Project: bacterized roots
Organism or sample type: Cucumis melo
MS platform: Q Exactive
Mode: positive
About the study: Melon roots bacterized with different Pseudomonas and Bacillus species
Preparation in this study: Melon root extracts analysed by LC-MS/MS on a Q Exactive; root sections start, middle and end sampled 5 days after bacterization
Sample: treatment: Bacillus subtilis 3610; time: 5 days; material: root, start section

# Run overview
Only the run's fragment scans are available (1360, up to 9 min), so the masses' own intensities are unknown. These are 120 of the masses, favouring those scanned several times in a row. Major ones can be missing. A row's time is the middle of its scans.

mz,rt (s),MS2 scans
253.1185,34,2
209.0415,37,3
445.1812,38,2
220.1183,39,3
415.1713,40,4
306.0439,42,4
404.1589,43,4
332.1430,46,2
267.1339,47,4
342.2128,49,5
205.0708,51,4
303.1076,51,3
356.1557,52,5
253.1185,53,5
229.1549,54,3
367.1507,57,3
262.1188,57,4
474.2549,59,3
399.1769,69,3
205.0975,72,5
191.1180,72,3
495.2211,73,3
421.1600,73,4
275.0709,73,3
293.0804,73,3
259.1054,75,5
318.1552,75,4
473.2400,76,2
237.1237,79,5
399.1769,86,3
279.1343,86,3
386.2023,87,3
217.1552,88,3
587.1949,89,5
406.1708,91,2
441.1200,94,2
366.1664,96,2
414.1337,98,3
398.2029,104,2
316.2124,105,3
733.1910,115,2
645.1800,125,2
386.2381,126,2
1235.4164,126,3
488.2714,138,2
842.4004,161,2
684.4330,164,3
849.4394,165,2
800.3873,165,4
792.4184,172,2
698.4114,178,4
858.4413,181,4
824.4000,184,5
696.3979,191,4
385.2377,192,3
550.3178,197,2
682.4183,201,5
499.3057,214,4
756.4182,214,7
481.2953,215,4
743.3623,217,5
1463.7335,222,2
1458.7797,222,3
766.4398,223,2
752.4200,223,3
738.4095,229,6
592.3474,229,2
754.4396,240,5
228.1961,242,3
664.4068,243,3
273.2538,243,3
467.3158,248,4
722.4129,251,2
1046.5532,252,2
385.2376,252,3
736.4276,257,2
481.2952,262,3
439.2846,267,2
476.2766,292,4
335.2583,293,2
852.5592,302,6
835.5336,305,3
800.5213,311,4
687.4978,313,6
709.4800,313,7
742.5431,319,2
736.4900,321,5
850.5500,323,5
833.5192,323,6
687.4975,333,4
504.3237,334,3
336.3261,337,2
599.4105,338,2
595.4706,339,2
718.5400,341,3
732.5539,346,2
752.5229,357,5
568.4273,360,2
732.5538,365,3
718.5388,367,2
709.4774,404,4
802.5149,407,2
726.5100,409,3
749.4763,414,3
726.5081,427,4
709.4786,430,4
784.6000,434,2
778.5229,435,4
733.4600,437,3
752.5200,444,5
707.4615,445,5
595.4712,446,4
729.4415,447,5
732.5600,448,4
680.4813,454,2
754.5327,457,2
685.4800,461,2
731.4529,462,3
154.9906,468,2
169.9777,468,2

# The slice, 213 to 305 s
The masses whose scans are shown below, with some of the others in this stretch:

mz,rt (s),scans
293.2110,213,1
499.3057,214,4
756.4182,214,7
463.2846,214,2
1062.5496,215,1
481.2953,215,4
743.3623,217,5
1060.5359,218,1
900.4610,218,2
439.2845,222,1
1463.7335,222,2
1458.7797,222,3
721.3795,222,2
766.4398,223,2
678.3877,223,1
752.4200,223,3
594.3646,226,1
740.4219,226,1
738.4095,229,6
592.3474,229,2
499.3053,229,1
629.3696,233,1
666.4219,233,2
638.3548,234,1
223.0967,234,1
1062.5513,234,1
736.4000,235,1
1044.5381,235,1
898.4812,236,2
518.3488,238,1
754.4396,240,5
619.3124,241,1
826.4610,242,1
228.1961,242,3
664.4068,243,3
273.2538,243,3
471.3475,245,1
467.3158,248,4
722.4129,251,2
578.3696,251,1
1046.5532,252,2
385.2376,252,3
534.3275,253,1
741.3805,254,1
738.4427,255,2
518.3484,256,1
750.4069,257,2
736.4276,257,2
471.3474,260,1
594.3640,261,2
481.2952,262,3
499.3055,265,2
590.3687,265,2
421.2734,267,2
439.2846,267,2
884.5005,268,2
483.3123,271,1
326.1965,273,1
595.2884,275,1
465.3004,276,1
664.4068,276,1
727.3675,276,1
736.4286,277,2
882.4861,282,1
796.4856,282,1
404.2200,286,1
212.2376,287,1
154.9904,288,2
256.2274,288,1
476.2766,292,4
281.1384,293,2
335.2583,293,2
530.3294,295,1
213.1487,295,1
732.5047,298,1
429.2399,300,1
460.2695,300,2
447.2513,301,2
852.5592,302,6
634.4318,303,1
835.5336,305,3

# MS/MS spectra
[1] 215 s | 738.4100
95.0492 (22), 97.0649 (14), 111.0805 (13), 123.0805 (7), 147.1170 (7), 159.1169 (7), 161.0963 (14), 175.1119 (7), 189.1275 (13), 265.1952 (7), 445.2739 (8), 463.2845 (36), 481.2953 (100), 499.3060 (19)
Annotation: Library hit: Cucurbitacin B 2-O-beta-D-glucoside; C38H56O13; [M+NH4]+; CC(=O)OC(C)(C)C=CC(=O)C(C)(O)C1C(O)CC2(C)C3CC=C4C(CC(OC5OC(CO)C(O)C(O)C5O)C(=O)C4(C)C)C3(C)C(=O)CC12C. Stereochemistry is not determined.
Assigned peaks: 481.2953: C30H41O5+; 265.1952: C20H25+; 189.1275: C13H17O+; 175.1119: C12H15O+; 161.0963: C11H13O+; 159.1169: C12H15+; 147.1170: C11H15+; 123.0805: C8H11O+; 111.0805: C7H11O+; 97.0649: C6H9O+; 95.0492: C6H7O+

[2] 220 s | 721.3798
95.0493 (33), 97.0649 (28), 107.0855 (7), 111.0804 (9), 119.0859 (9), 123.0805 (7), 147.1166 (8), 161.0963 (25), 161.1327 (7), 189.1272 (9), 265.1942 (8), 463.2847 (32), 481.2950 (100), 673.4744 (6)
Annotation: C38H56O13, [M+H]+: Cucurbitacin B 2-O-beta-D-glucoside or an isomer (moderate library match). C12CC(OC3OC(CO)C(O)C(O)C3O)C(=O)C(C)(C)C1=CCC1C2(C)C(=O)CC2(C)C(C(C)(O)C(=O)C=CC(C)(C)OC(C)=O)C(O)CC12C.
Assigned peaks: 481.2950: C30H41O5+; 463.2847: C30H39O4+; 265.1942: C20H25+; 189.1272: C13H17O+; 161.1327: C12H17+; 161.0963: C11H13O+; 147.1166: C11H15+; 123.0805: C8H11O+; 119.0859: C9H11+; 111.0804: C7H11O+; 107.0855: C8H11+; 97.0649: C6H9O+; 95.0493: C6H7O+

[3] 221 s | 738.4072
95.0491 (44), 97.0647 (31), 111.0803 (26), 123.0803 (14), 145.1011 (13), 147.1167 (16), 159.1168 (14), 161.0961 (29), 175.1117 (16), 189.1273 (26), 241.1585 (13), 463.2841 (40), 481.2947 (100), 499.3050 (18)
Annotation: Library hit: Cucurbitacin B 2-O-beta-D-glucoside; C38H56O13; [M+NH4]+; C(O)C1OC(OC2CC3C(=CCC4C3(C)C(=O)CC3(C)C(C(C)(O)C(=O)C=CC(C)(C)OC(C)=O)C(O)CC43C)C(C)(C)C2=O)C(O)C(O)C1O. No standard was run, so an isomer is possible.
Assigned peaks: 481.2947: C30H41O5+; 241.1585: C17H21O+; 189.1273: C13H17O+; 175.1117: C12H15O+; 161.0961: C11H13O+; 159.1168: C12H15+; 147.1167: C11H15+; 145.1011: C11H13+; 123.0803: C8H11O+; 111.0803: C7H11O+; 97.0647: C6H9O+; 95.0491: C6H7O+

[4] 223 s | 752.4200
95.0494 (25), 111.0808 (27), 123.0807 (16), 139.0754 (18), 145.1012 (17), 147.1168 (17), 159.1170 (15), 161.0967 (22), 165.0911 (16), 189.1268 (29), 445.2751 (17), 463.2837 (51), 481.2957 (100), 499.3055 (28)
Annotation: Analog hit: Cucurbitacin B 2-O-beta-D-glucoside | CC(=O)OC(C)(C)C=CC(=O)C(C)(O)C1C(O)CC2(C)C3CC=C4C(CC(OC5OC(CO)C(O)C(O)C5O)C(=O)C4(C)C)C3(C)C(=O)CC12C | [M+NH4]+ | delta +14.0157 | +CH2. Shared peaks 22, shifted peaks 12. So [M+NH4]+ of C39H58O13. Treat the relationship as a lead only.
Assigned peaks: 499.3055: C30H43O6+; 481.2957: C30H41O5+; 189.1268: C13H17O+; 161.0967: C11H13O+; 159.1170: C12H15+; 147.1168: C11H15+; 145.1012: C11H13+; 139.0754: C8H11O2+; 123.0807: C8H11O+; 111.0808: C7H11O+; 95.0494: C6H7O+

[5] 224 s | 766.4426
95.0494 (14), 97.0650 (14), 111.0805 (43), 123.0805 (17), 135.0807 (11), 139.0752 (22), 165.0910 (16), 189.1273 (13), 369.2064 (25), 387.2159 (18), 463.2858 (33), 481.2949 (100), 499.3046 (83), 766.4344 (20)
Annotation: Likely formula C40H60O13 ([M+NH4]+, ion C40H64NO13+). Confidence 0.92. Likely class: Steroids and steroid derivatives.
Assigned peaks: 766.4344: C40H64NO13+ (precursor); 499.3046: C30H43O6+; 481.2949: C30H41O5+; 387.2159: C23H31O5+; 369.2064: C23H29O4+; 189.1273: C13H17O+; 165.0910: C10H13O2+; 139.0752: C8H11O2+; 135.0807: C9H11O+; 123.0805: C8H11O+; 111.0805: C7H11O+; 97.0650: C6H9O+; 95.0494: C6H7O+

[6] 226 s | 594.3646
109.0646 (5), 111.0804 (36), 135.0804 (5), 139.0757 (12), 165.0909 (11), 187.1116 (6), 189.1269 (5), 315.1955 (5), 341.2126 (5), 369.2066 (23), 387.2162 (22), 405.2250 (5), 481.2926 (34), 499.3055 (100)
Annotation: [M+NH4]+ of C32H48O9; a weak lead is CC(=O)OC(C)(C)C=CC(=O)C(C)(O)C1C(O)CC2(C)C3C(O)C=C4C(CC(O)C(O)C4(C)C)C3(C)C(=O)CC12C or something close to it. Confidence 0.51. Likely class: Steroids and steroid derivatives.
Candidates for C32H48O9 [M+NH4]+, with the chance of each: CC(=O)OC(C)(C)C=CC(=O)C(C)(O)C1C(O)CC2(C)C3C(O)C=C4C(CC(O)C(O)C4(C)C)C3(C)C(=O)CC12C: 0.34; CC(=O)OC1C(C(C)(O)C(=O)C=CC(C)(C)O)C2(C)CC(=O)C3(C)C4CC(O)C(O)C(C)(C)C4=CCC3C2(C)C1O: 0.05; CC(=O)OC(C)(C)C=CC(=O)C(C)(O)C1C(O)CC2(C)C3CC=C(C(C)C)C(CC(=O)CO)C3(CO)C(=O)CC12C: 0.04; CC(=O)OC1C(O)C(C(C)(O)C(=O)C=CC(C)(C)O)C2(C)CC(=O)C3(C)C4CC(O)C(O)C(C)(C)C4=CCC3C12C: 0.04; something else: 0.53
Assigned peaks: 499.3055: C30H43O6+; 387.2162: C23H31O5+; 341.2126: C22H29O3+; 315.1955: C20H27O3+; 189.1269: C13H17O+; 187.1116: C13H15O+; 165.0909: C10H13O2+; 139.0757: C8H11O2+; 135.0804: C9H11O+; 111.0804: C7H11O+; 109.0646: C7H9O+

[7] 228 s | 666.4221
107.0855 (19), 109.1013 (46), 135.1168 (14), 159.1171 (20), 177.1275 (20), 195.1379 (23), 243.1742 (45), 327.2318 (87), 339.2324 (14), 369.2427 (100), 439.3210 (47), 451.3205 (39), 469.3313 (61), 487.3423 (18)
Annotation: Likely formula C36H56O10 ([M+NH4]+, ion C36H60NO10+). Confidence 0.92.
Assigned peaks: 487.3423: C30H47O5+; 469.3313: C30H45O4+; 439.3210: C29H43O3+; 369.2427: C24H33O3+; 339.2324: C23H31O2+; 327.2318: C22H31O2+; 243.1742: C17H23O+; 195.1379: C12H19O2+; 177.1275: C12H17O+; 159.1171: C12H15+; 135.1168: C10H15+; 109.1013: C8H13+; 107.0855: C8H11+

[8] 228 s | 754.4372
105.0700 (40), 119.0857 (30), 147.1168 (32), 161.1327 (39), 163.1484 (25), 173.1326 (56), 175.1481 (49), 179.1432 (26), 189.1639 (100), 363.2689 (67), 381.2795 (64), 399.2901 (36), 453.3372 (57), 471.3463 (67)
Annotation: Likely formula C39H60O13 ([M+NH4]+, ion C39H64NO13+). Confidence 0.97.
Assigned peaks: 471.3463: C30H47O4+; 453.3372: C30H45O3+; 399.2901: C26H39O3+; 381.2795: C26H37O2+; 363.2689: C26H35O+; 189.1639: C14H21+; 179.1432: C12H19O+; 175.1481: C13H19+; 173.1326: C13H17+; 163.1484: C12H19+; 161.1327: C12H17+; 147.1168: C11H15+; 119.0857: C9H11+; 105.0700: C8H9+

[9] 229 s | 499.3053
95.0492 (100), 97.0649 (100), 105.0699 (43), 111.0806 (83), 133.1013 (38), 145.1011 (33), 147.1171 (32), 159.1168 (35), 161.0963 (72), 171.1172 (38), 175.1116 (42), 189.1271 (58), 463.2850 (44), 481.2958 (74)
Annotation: The ion is C30H43O6+. Confidence 1.00.
Assigned peaks: 481.2958: C30H41O5+ (H2O lost); 463.2850: C30H39O4+ (2 H2O lost); 189.1271: C13H17O+; 175.1116: C12H15O+; 171.1172: C13H15+; 161.0963: C11H13O+; 159.1168: C12H15+; 147.1171: C11H15+; 145.1011: C11H13+; 133.1013: C10H13+; 111.0806: C7H11O+; 105.0699: C8H9+; 97.0649: C6H9O+; 95.0492: C6H7O+

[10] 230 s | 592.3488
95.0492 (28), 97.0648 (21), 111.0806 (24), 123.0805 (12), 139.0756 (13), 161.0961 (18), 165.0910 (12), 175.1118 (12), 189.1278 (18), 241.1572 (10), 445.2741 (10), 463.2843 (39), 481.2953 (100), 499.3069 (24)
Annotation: Likely formula C32H46O9 ([M+NH4]+, ion C32H50NO9+). Confidence 0.92. Likely class: Steroids and steroid derivatives.
Candidates for C32H46O9 [M+NH4]+, with the chance of each: Cucurbitacin A, CC(=O)OC(C)(C)C=CC(=O)C(C)(O)C1C(O)CC2(C)C3CC=C4C(CC(O)C(=O)C4(C)C)C3(CO)C(=O)CC12C: 0.06; CC(C)(C=CC(=O)C(C)(O)C1C(O)CC2(C)C3CC=C4C(CC(O)C(=O)C4(C)C)C3(C)C(=O)CC12C)OC(=O)CO (in silico): 0.04; something else: 0.90
Assigned peaks: 499.3069: C30H43O6+ (C2H7NO3 lost); 481.2953: C30H41O5+; 463.2843: C30H39O4+; 445.2741: C30H37O3+; 189.1278: C13H17O+; 175.1118: C12H15O+; 165.0910: C10H13O2+; 161.0961: C11H13O+; 139.0756: C8H11O2+; 123.0805: C8H11O+; 111.0806: C7H11O+; 97.0648: C6H9O+; 95.0492: C6H7O+

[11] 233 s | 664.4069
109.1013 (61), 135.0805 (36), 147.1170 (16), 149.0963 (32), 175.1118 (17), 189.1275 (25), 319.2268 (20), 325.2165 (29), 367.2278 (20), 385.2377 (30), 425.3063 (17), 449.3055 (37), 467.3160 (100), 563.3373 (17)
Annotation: Likely formula C36H54O10 ([M+NH4]+, ion C36H58NO10+). Confidence 0.92. Likely class: Steroids and steroid derivatives.
Candidates for C36H54O10 [M+NH4]+, with the chance of each: CC(C)=CC1CC(C)(O)C2C(CC3(C)C4CC=C5C(CC(OC6OC(CO)C(O)C(O)C6O)C(=O)C5(C)C)C4(C)C(=O)CC23C)O1 (in silico): 0.12; something else: 0.88
Assigned peaks: 563.3373: C35H47O6+; 467.3160: C30H43O4+; 425.3063: C28H41O3+; 385.2377: C24H33O4+; 367.2278: C24H31O3+; 325.2165: C22H29O2+; 319.2268: C20H31O3+; 189.1275: C13H17O+; 175.1118: C12H15O+; 149.0963: C10H13O+; 147.1170: C11H15+; 135.0805: C9H11O+; 109.1013: C8H13+

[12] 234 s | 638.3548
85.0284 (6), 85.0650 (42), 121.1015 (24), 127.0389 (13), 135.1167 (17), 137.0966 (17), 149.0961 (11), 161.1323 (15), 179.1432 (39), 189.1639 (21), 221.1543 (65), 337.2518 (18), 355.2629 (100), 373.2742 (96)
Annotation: Best ion formula, uncertain: C33H52NO11+. Confidence 0.56.
Assigned peaks: 373.2742: C24H37O3+; 355.2629: C24H35O2+; 337.2518: C24H33O+; 221.1543: C14H21O2+; 189.1639: C14H21+; 179.1432: C12H19O+; 161.1323: C12H17+; 149.0961: C10H13O+; 137.0966: C9H13O+; 135.1167: C10H15+; 127.0389: C6H7O3+; 121.1015: C9H13+; 85.0650: C5H9O+; 85.0284: C4H5O2+

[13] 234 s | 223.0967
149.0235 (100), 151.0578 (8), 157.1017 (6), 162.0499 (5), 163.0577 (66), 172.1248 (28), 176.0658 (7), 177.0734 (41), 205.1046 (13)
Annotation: [M+H]+ of C12H14O4; a weak lead is Monobutyl phthalate, CCCCOC(=O)c1ccccc1C(=O)O or something close to it. Much of the strong signal is not assigned to this ion.

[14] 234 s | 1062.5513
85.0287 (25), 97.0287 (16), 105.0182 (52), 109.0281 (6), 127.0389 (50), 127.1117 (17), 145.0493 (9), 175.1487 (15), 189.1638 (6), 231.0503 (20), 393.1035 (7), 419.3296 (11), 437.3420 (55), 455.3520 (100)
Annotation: Likely formula C51H80O22 ([M+NH4]+, ion C51H84NO22+). Confidence 0.92.
Assigned peaks: 455.3520: C30H47O3+; 437.3420: C30H45O2+; 419.3296: C30H43O+; 393.1035: C15H21O12+; 231.0503: C9H11O7+; 189.1638: C14H21+; 175.1487: C13H19+; 145.0493: C6H9O4+; 127.1117: C8H15O+; 127.0389: C6H7O3+; 109.0281: C6H5O2+; 105.0182: C3H5O4+; 97.0287: C5H5O2+; 85.0287: C4H5O2+

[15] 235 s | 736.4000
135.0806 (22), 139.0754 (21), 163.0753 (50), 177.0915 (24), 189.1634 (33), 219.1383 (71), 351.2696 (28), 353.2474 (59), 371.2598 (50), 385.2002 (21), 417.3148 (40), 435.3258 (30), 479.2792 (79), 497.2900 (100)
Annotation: Small ions: 135.0806 C9H11O+.

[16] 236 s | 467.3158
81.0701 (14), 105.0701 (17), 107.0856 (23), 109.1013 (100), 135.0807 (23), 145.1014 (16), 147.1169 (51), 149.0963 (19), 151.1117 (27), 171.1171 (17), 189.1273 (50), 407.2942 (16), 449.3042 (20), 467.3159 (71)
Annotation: The ion is C30H43O4+. Confidence 1.00.
Assigned peaks: 467.3159: C30H43O4+ (precursor); 449.3042: C30H41O3+ (H2O lost); 407.2942: C28H39O2+ (C2H4O2 lost); 189.1273: C13H17O+; 171.1171: C13H15+; 151.1117: C10H15O+; 149.0963: C10H13O+; 147.1169: C11H15+; 145.1014: C11H13+; 135.0807: C9H11O+; 109.1013: C8H13+; 107.0856: C8H11+; 105.0701: C8H9+; 81.0701: C6H9+

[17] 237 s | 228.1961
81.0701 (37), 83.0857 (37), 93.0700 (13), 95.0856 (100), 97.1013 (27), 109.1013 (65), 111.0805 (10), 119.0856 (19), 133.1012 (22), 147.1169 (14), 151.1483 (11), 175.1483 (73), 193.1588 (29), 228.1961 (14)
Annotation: The ion is C13H26NO2+. Confidence 1.00. Likely class: Fatty Acyls.
Assigned peaks: 228.1961: C13H26NO2+ (precursor); 193.1588: C13H21O+ (H2O + NH3 lost); 175.1483: C13H19+ (2 H2O + NH3 lost); 151.1483: C11H19+ (C2H7NO2 lost); 147.1169: C11H15+; 133.1012: C10H13+; 119.0856: C9H11+; 111.0805: C7H11O+; 109.1013: C8H13+; 97.1013: C7H13+; 95.0856: C7H11+; 93.0700: C7H9+; 83.0857: C6H11+; 81.0701: C6H9+

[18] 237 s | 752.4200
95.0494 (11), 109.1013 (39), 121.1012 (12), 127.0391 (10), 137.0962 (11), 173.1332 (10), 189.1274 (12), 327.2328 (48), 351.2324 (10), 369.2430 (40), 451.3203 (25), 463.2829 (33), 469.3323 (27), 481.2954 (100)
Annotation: Likely formula C39H58O13 ([M+NH4]+, ion C39H62NO13+). Confidence 0.95.
Assigned peaks: 481.2954: C30H41O5+; 469.3323: C30H45O4+; 451.3203: C30H43O3+; 369.2430: C24H33O3+; 351.2324: C24H31O2+; 327.2328: C22H31O2+; 189.1274: C13H17O+; 173.1332: C13H17+; 137.0962: C9H13O+; 127.0391: C6H7O3+; 121.1012: C9H13+; 109.1013: C8H13+; 95.0494: C6H7O+

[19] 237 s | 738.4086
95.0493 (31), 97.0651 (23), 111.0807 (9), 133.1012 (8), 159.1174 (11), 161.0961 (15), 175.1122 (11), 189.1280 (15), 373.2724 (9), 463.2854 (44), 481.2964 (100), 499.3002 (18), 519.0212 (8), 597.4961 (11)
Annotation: C38H56O13, [M+NH4]+: Cucurbitacin B 2-O-beta-D-glucoside or an isomer (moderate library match). C(=CC(C)(C)OC(C)=O)C(=O)C(C)(O)C1C(O)CC2(C)C3CC=C4C(CC(OC5OC(CO)C(O)C(O)C5O)C(=O)C4(C)C)C3(C)C(=O)CC12C.
Assigned peaks: 481.2964: C30H41O5+; 189.1280: C13H17O+; 175.1122: C12H15O+; 161.0961: C11H13O+; 111.0807: C7H11O+; 97.0651: C6H9O+; 95.0493: C6H7O+

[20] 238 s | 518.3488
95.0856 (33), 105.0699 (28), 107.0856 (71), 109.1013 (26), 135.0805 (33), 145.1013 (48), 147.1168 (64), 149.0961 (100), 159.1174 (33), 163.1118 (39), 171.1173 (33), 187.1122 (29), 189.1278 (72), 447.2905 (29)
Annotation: Likely formula C30H44O6 ([M+NH4]+, ion C30H48NO6+). Confidence 0.99.
Assigned peaks: 447.2905: C30H39O3+; 189.1278: C13H17O+; 187.1122: C13H15O+; 171.1173: C13H15+; 163.1118: C11H15O+; 159.1174: C12H15+; 149.0961: C10H13O+; 147.1168: C11H15+; 145.1013: C11H13+; 135.0805: C9H11O+; 109.1013: C8H13+; 107.0856: C8H11+; 105.0699: C8H9+; 95.0856: C7H11+

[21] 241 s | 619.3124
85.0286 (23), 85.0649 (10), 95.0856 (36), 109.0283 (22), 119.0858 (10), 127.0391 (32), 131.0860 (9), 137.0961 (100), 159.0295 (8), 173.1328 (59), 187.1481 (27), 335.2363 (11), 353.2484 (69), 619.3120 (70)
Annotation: Ranked ion formulas (unconfirmed): C33H47O11+ 0.73. Top candidate: [M+H]+ of C33H46O11. If C33H47O11+: fragments: 353.2484 C24H33O2+, 335.2363 C24H31O+, 187.1481 C14H19+, 173.1328 C13H17+, 159.0295 C6H7O5+, 137.0961 C9H13O+, 131.0860 C10H11+, 127.0391 C6H7O3+, 119.0858 C9H11+, 109.0283 C6H5O2+, 95.0856 C7H11+, 85.0649 C5H9O+, 85.0286 C4H5O2+.

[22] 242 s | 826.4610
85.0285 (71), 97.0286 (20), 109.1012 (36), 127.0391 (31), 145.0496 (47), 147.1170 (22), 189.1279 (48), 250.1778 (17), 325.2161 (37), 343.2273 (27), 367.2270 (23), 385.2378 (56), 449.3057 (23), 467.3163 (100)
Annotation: Likely formula C42H64O15 ([M+NH4]+, ion C42H68NO15+). Confidence 0.86. Likely class: Steroids and steroid derivatives.
Assigned peaks: 467.3163: C30H43O4+; 449.3057: C30H41O3+; 385.2378: C24H33O4+; 367.2270: C24H31O3+; 343.2273: C22H31O3+; 325.2161: C22H29O2+; 189.1279: C13H17O+; 147.1170: C11H15+; 145.0496: C6H9O4+; 127.0391: C6H7O3+; 109.1012: C8H13+; 97.0286: C5H5O2+; 85.0285: C4H5O2+

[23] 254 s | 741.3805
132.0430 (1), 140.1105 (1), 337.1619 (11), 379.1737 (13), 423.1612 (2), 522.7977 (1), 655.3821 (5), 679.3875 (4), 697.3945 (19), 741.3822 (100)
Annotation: Likely formula C39H58O12 ([M+Na]+, ion C39H58NaO12+). Another ion of the same compound would help confirm this. Confidence 0.76.
Assigned peaks: 741.3822: C39H58NaO12+ (precursor); 697.3945: C38H58NaO10+ (CO2 lost); 655.3821: C36H56NaO9+ (C3H2O3 lost); 423.1612: C19H28NaO9+; 337.1619: C16H26NaO6+

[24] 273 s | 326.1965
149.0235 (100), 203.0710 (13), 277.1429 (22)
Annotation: Likely formula C17H24O5 ([M+NH4]+, ion C17H28NO5+). Confidence 0.84. Likely class: Benzene and substituted derivatives.
Assigned peaks: 277.1429: C16H21O4+; 149.0235: C8H5O3+

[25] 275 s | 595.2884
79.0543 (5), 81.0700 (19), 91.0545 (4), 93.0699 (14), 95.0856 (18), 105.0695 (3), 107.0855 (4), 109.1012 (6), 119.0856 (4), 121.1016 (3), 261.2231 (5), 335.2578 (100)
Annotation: Probably LPI 18:3, C27H47O12P, as [M+H]+. Confidence 0.72.
Assigned peaks: 335.2578: C21H35O3+; 109.1012: C8H13+; 95.0856: C7H11+; 93.0699: C7H9+; 81.0700: C6H9+; 79.0543: C6H7+

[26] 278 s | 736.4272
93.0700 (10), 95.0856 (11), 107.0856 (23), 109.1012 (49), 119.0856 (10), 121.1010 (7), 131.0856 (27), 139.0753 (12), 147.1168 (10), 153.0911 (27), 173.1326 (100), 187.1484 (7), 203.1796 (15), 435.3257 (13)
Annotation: Likely formula C39H58O12 ([M+NH4]+, ion C39H62NO12+). This scan alone may not settle the call. Confidence 0.81.
Assigned peaks: 435.3257: C30H43O2+; 203.1796: C15H23+; 187.1484: C14H19+; 173.1326: C13H17+; 153.0911: C9H13O2+; 147.1168: C11H15+; 139.0753: C8H11O2+; 131.0856: C10H11+; 121.1010: C9H13+; 119.0856: C9H11+; 109.1012: C8H13+; 107.0856: C8H11+; 95.0856: C7H11+; 93.0700: C7H9+

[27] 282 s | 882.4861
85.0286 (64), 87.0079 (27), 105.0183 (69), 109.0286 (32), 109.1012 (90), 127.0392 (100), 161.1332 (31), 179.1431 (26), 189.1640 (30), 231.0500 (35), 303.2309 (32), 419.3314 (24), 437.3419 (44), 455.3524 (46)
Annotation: Likely formula C45H68O16 ([M+NH4]+, ion C45H72NO16+). Confidence 0.86.
Assigned peaks: 455.3524: C30H47O3+; 437.3419: C30H45O2+; 419.3314: C30H43O+; 303.2309: C20H31O2+; 231.0500: C9H11O7+; 189.1640: C14H21+; 179.1431: C12H19O+; 161.1332: C12H17+; 127.0392: C6H7O3+; 109.1012: C8H13+; 109.0286: C6H5O2+; 105.0183: C3H5O4+; 87.0079: C3H3O3+; 85.0286: C4H5O2+

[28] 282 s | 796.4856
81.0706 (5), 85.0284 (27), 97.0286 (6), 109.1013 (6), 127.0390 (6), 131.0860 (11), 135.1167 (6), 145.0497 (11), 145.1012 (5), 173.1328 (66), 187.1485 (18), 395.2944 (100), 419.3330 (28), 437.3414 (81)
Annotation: Likely formula C42H66O13 ([M+NH4]+, ion C42H70NO13+). Confidence 0.70.
Assigned peaks: 437.3414: C30H45O2+; 419.3330: C30H43O+; 395.2944: C27H39O2+; 187.1485: C14H19+; 173.1328: C13H17+; 145.1012: C11H13+; 145.0497: C6H9O4+; 135.1167: C10H15+; 131.0860: C10H11+; 127.0390: C6H7O3+; 109.1013: C8H13+; 97.0286: C5H5O2+; 85.0284: C4H5O2+; 81.0706: C6H9+

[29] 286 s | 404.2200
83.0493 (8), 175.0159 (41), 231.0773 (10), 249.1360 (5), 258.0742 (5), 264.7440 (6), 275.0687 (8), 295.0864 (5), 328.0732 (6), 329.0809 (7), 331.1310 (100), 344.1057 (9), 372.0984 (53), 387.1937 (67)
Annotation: Precursor loses NH3 to 387.1937. Small ions: 83.0493 C5H7O+.

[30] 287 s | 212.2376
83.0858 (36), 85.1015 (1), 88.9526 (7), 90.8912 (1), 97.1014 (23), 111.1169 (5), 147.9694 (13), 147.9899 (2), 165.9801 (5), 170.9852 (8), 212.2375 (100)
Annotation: The ion is C14H30N+. This scan alone may not settle the call. Confidence 0.98.
Assigned peaks: 212.2375: C14H30N+ (precursor); 111.1169: C8H15+; 97.1014: C7H13+; 83.0858: C6H11+

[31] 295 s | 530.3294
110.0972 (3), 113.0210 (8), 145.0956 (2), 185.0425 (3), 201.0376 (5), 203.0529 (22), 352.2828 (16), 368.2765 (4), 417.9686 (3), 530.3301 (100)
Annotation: Precursor loses C6H10O5 to 368.2765. Small ions: 110.0972 C7H12N+.

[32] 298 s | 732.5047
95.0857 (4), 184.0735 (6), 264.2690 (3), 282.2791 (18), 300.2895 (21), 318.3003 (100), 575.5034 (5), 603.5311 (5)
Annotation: Ranked ion formulas (unconfirmed): C42H70NO9+ 0.84. Top candidate: [M+H]+ of C42H69NO9. If C42H70NO9+: peaks explained: 575.5034 C37H67O4+, 318.3003 C18H40NO3+, 300.2895 C18H38NO2+, 282.2791 C18H36NO+, 95.0857 C7H11+.

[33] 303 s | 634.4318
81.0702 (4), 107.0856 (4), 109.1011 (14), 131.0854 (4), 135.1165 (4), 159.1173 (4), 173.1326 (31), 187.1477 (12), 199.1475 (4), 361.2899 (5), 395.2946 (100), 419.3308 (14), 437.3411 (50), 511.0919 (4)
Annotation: Likely formula C36H56O8 ([M+NH4]+, ion C36H60NO8+). Confidence 0.73.
Assigned peaks: 437.3411: C30H45O2+; 395.2946: C27H39O2+; 187.1477: C14H19+; 173.1326: C13H17+; 159.1173: C12H15+; 135.1165: C10H15+; 109.1011: C8H13+; 107.0856: C8H11+

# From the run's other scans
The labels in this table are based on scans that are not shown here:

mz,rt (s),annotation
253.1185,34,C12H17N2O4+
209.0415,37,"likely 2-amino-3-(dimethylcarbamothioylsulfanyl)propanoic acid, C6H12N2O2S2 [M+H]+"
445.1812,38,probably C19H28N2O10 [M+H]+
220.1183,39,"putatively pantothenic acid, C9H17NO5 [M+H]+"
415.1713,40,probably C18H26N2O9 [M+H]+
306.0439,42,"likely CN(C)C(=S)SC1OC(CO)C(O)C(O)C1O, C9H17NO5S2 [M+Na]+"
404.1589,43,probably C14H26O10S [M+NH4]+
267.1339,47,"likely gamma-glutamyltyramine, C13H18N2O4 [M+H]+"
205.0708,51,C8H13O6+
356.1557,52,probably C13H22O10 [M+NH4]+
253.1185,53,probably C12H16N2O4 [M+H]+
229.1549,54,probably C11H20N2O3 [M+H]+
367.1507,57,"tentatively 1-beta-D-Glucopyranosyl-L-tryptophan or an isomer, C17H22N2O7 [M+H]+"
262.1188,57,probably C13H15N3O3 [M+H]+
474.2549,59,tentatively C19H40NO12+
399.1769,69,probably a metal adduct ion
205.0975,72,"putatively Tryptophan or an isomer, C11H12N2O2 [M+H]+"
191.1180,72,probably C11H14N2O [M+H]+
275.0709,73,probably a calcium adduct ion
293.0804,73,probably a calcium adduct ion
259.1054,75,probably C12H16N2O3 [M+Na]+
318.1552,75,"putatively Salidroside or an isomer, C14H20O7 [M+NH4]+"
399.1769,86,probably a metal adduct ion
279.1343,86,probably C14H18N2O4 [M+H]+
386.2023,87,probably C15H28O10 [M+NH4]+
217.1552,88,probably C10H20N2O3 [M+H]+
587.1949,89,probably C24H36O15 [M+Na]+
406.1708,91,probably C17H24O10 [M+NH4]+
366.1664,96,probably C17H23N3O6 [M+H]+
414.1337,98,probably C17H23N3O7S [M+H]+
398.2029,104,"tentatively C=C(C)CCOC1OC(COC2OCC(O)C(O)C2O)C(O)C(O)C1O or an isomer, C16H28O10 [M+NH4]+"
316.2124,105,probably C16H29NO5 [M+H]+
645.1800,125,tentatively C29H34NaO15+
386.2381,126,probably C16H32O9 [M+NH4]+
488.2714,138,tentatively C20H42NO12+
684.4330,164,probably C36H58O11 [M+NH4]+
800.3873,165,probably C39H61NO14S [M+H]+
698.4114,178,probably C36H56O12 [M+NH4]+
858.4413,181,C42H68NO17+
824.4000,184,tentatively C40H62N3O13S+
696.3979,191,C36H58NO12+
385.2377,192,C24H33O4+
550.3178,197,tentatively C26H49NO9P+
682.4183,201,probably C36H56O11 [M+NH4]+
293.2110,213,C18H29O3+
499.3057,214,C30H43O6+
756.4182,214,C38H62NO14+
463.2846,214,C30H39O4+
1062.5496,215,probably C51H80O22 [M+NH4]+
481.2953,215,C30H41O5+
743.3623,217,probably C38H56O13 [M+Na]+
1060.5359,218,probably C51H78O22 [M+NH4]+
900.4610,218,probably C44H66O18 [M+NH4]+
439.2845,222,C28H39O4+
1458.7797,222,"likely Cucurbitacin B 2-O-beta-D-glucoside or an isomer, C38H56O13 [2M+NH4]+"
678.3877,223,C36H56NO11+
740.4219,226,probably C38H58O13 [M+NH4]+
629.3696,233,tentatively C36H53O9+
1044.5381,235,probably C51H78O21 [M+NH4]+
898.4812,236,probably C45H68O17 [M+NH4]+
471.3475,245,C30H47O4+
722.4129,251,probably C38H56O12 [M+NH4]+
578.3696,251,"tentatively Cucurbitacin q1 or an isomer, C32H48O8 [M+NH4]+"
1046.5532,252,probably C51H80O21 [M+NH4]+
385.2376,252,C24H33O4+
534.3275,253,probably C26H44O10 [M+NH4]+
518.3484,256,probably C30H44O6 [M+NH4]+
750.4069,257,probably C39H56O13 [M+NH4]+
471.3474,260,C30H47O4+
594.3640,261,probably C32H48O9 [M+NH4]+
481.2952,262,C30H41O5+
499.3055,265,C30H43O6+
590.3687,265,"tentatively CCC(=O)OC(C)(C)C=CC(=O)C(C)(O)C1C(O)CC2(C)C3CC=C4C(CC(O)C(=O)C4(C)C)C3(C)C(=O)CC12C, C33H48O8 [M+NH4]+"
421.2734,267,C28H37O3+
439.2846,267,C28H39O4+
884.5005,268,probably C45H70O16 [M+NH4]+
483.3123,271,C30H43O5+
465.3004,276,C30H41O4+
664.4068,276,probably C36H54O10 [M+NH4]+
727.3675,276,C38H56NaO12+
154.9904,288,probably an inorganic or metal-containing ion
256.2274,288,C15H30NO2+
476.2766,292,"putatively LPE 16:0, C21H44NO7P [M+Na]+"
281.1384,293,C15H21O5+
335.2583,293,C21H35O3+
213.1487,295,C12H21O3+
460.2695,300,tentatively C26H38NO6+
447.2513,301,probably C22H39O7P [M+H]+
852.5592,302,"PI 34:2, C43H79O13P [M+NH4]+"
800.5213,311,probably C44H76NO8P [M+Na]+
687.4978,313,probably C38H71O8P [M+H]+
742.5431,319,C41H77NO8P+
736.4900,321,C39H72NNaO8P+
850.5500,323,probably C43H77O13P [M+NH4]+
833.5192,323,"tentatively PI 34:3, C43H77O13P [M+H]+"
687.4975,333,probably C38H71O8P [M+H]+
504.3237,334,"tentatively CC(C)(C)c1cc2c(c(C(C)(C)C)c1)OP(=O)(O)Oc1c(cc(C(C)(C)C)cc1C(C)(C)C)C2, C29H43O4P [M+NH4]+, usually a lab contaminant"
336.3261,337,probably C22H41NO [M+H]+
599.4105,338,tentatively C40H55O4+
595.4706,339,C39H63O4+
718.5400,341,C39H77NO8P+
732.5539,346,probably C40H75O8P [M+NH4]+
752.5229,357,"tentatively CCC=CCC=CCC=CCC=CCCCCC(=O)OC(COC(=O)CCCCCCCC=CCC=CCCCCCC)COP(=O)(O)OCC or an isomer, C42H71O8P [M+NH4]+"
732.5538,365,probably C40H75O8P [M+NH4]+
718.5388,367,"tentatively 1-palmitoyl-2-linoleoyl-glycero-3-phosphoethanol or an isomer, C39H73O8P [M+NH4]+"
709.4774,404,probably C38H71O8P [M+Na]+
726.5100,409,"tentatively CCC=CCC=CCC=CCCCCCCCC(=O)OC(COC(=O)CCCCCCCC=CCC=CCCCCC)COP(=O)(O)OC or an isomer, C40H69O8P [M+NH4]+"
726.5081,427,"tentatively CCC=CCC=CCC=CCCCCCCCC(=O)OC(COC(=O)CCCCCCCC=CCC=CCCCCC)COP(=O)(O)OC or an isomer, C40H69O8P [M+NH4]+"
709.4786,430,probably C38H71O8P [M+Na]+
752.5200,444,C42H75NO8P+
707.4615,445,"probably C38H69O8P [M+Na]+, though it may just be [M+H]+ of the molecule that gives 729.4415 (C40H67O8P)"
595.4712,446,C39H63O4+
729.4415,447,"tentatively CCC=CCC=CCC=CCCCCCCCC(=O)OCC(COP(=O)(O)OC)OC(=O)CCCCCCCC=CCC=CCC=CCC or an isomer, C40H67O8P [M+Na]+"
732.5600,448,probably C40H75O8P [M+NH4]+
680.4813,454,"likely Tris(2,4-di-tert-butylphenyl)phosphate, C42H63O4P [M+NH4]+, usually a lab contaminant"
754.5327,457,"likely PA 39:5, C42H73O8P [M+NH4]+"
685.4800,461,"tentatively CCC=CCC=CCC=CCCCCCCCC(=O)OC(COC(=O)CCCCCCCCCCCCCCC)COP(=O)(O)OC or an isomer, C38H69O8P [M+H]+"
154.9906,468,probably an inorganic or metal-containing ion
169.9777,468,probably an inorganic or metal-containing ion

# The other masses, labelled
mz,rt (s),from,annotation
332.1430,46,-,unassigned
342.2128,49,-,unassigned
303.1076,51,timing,probably [M+H-2H2O]+ of the molecule that gives 356.1557 (C13H22O10)
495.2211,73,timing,probably [2M+Na]+ of the molecule that gives 259.1054 (C12H16N2O3)
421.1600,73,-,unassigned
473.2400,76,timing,probably [2M+H]+ of the molecule that gives 259.1054 (C12H16N2O3)
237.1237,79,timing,probably [M+H]+ of the molecule that gives 259.1054 (C12H16N2O3)
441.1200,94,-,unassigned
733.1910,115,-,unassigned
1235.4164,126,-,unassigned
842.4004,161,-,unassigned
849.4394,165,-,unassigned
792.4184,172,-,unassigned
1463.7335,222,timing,probably [2M+Na]+ of the molecule that gives 1458.7797 (likely Cucurbitacin B 2-O-beta-D-glucoside or an isomer)
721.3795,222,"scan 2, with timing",probably [M+H]+ of the molecule that gives 1458.7797 (likely Cucurbitacin B 2-O-beta-D-glucoside or an isomer)
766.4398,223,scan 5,probably C40H60O13 [M+NH4]+
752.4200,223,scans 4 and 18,probably C39H58O13 [M+NH4]+
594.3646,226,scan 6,"tentatively CC(=O)OC(C)(C)C=CC(=O)C(C)(O)C1C(O)CC2(C)C3C(O)C=C4C(CC(O)C(O)C4(C)C)C3(C)C(=O)CC12C or an isomer, C32H48O9 [M+NH4]+"
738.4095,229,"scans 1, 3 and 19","putatively Cucurbitacin B 2-O-beta-D-glucoside or an isomer, C38H56O13 [M+NH4]+"
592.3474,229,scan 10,probably C32H46O9 [M+NH4]+
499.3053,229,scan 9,C30H43O6+
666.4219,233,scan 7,probably C36H56O10 [M+NH4]+
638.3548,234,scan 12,tentatively C33H52NO11+
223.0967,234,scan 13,"tentatively Monobutyl phthalate or an isomer, C12H14O4 [M+H]+ (the spectrum may be mixed), usually a lab contaminant"
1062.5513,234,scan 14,probably C51H80O22 [M+NH4]+
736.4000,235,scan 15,unassigned
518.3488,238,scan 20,probably C30H44O6 [M+NH4]+
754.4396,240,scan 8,probably C39H60O13 [M+NH4]+
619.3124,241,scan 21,unassigned
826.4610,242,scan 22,probably C42H64O15 [M+NH4]+
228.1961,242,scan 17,C13H26NO2+
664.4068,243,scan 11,probably C36H54O10 [M+NH4]+
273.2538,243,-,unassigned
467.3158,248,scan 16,C30H43O4+
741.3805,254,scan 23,probably C39H58O12 [M+Na]+
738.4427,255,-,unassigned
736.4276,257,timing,probably [M+NH4]+ of the molecule that gives 741.3805 (C39H58O12)
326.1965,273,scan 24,probably C17H24O5 [M+NH4]+
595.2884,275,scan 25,"likely LPI 18:3, C27H47O12P [M+H]+"
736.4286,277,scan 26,probably C39H58O12 [M+NH4]+
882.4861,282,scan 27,probably C45H68O16 [M+NH4]+
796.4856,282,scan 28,probably C42H66O13 [M+NH4]+
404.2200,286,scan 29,unassigned
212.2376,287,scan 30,probably C14H30N+
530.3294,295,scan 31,unassigned
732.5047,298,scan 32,unassigned
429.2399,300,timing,probably [M+H-H2O]+ of the molecule that gives 447.2513 (C22H39O7P)
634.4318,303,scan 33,probably C36H56O8 [M+NH4]+
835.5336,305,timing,probably [M+H]+ of the molecule that gives 852.5592 (PI 34:2)
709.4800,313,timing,probably [M+Na]+ of the molecule that gives 687.4978 (C38H71O8P)
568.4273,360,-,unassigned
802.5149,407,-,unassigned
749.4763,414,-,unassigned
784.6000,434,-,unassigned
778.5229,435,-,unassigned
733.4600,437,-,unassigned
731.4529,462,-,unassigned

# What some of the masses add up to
- At 52 s, 2 masses probably come from one molecule, C13H22O10: 356.1557 [M+NH4]+ and 303.1076 [M+H-2H2O]+.
- At 75 s, 4 masses probably come from one molecule, C12H16N2O3: 259.1054 [M+Na]+, 237.1237 [M+H]+, 473.2400 [2M+H]+ and 495.2211 [2M+Na]+.
- At 222 s, 3 masses probably come from one molecule, likely Cucurbitacin B 2-O-beta-D-glucoside or an isomer (C38H56O13): 1458.7797 [2M+NH4]+, 721.3795 [M+H]+ and 1463.7335 [2M+Na]+.
- At 254 s, 2 masses probably come from one molecule, C39H58O12: 741.3805 [M+Na]+ and 736.4276 [M+NH4]+.
- At 301 s, 2 masses probably come from one molecule, C22H39O7P: 447.2513 [M+H]+ and 429.2399 [M+H-H2O]+.
- At 302 s, 2 masses probably come from one molecule, PI 34:2 (C43H79O13P): 852.5592 [M+NH4]+ and 835.5336 [M+H]+.
- At 313 s, 2 masses probably come from one molecule, C38H71O8P: 687.4978 [M+H]+ and 709.4800 [M+Na]+.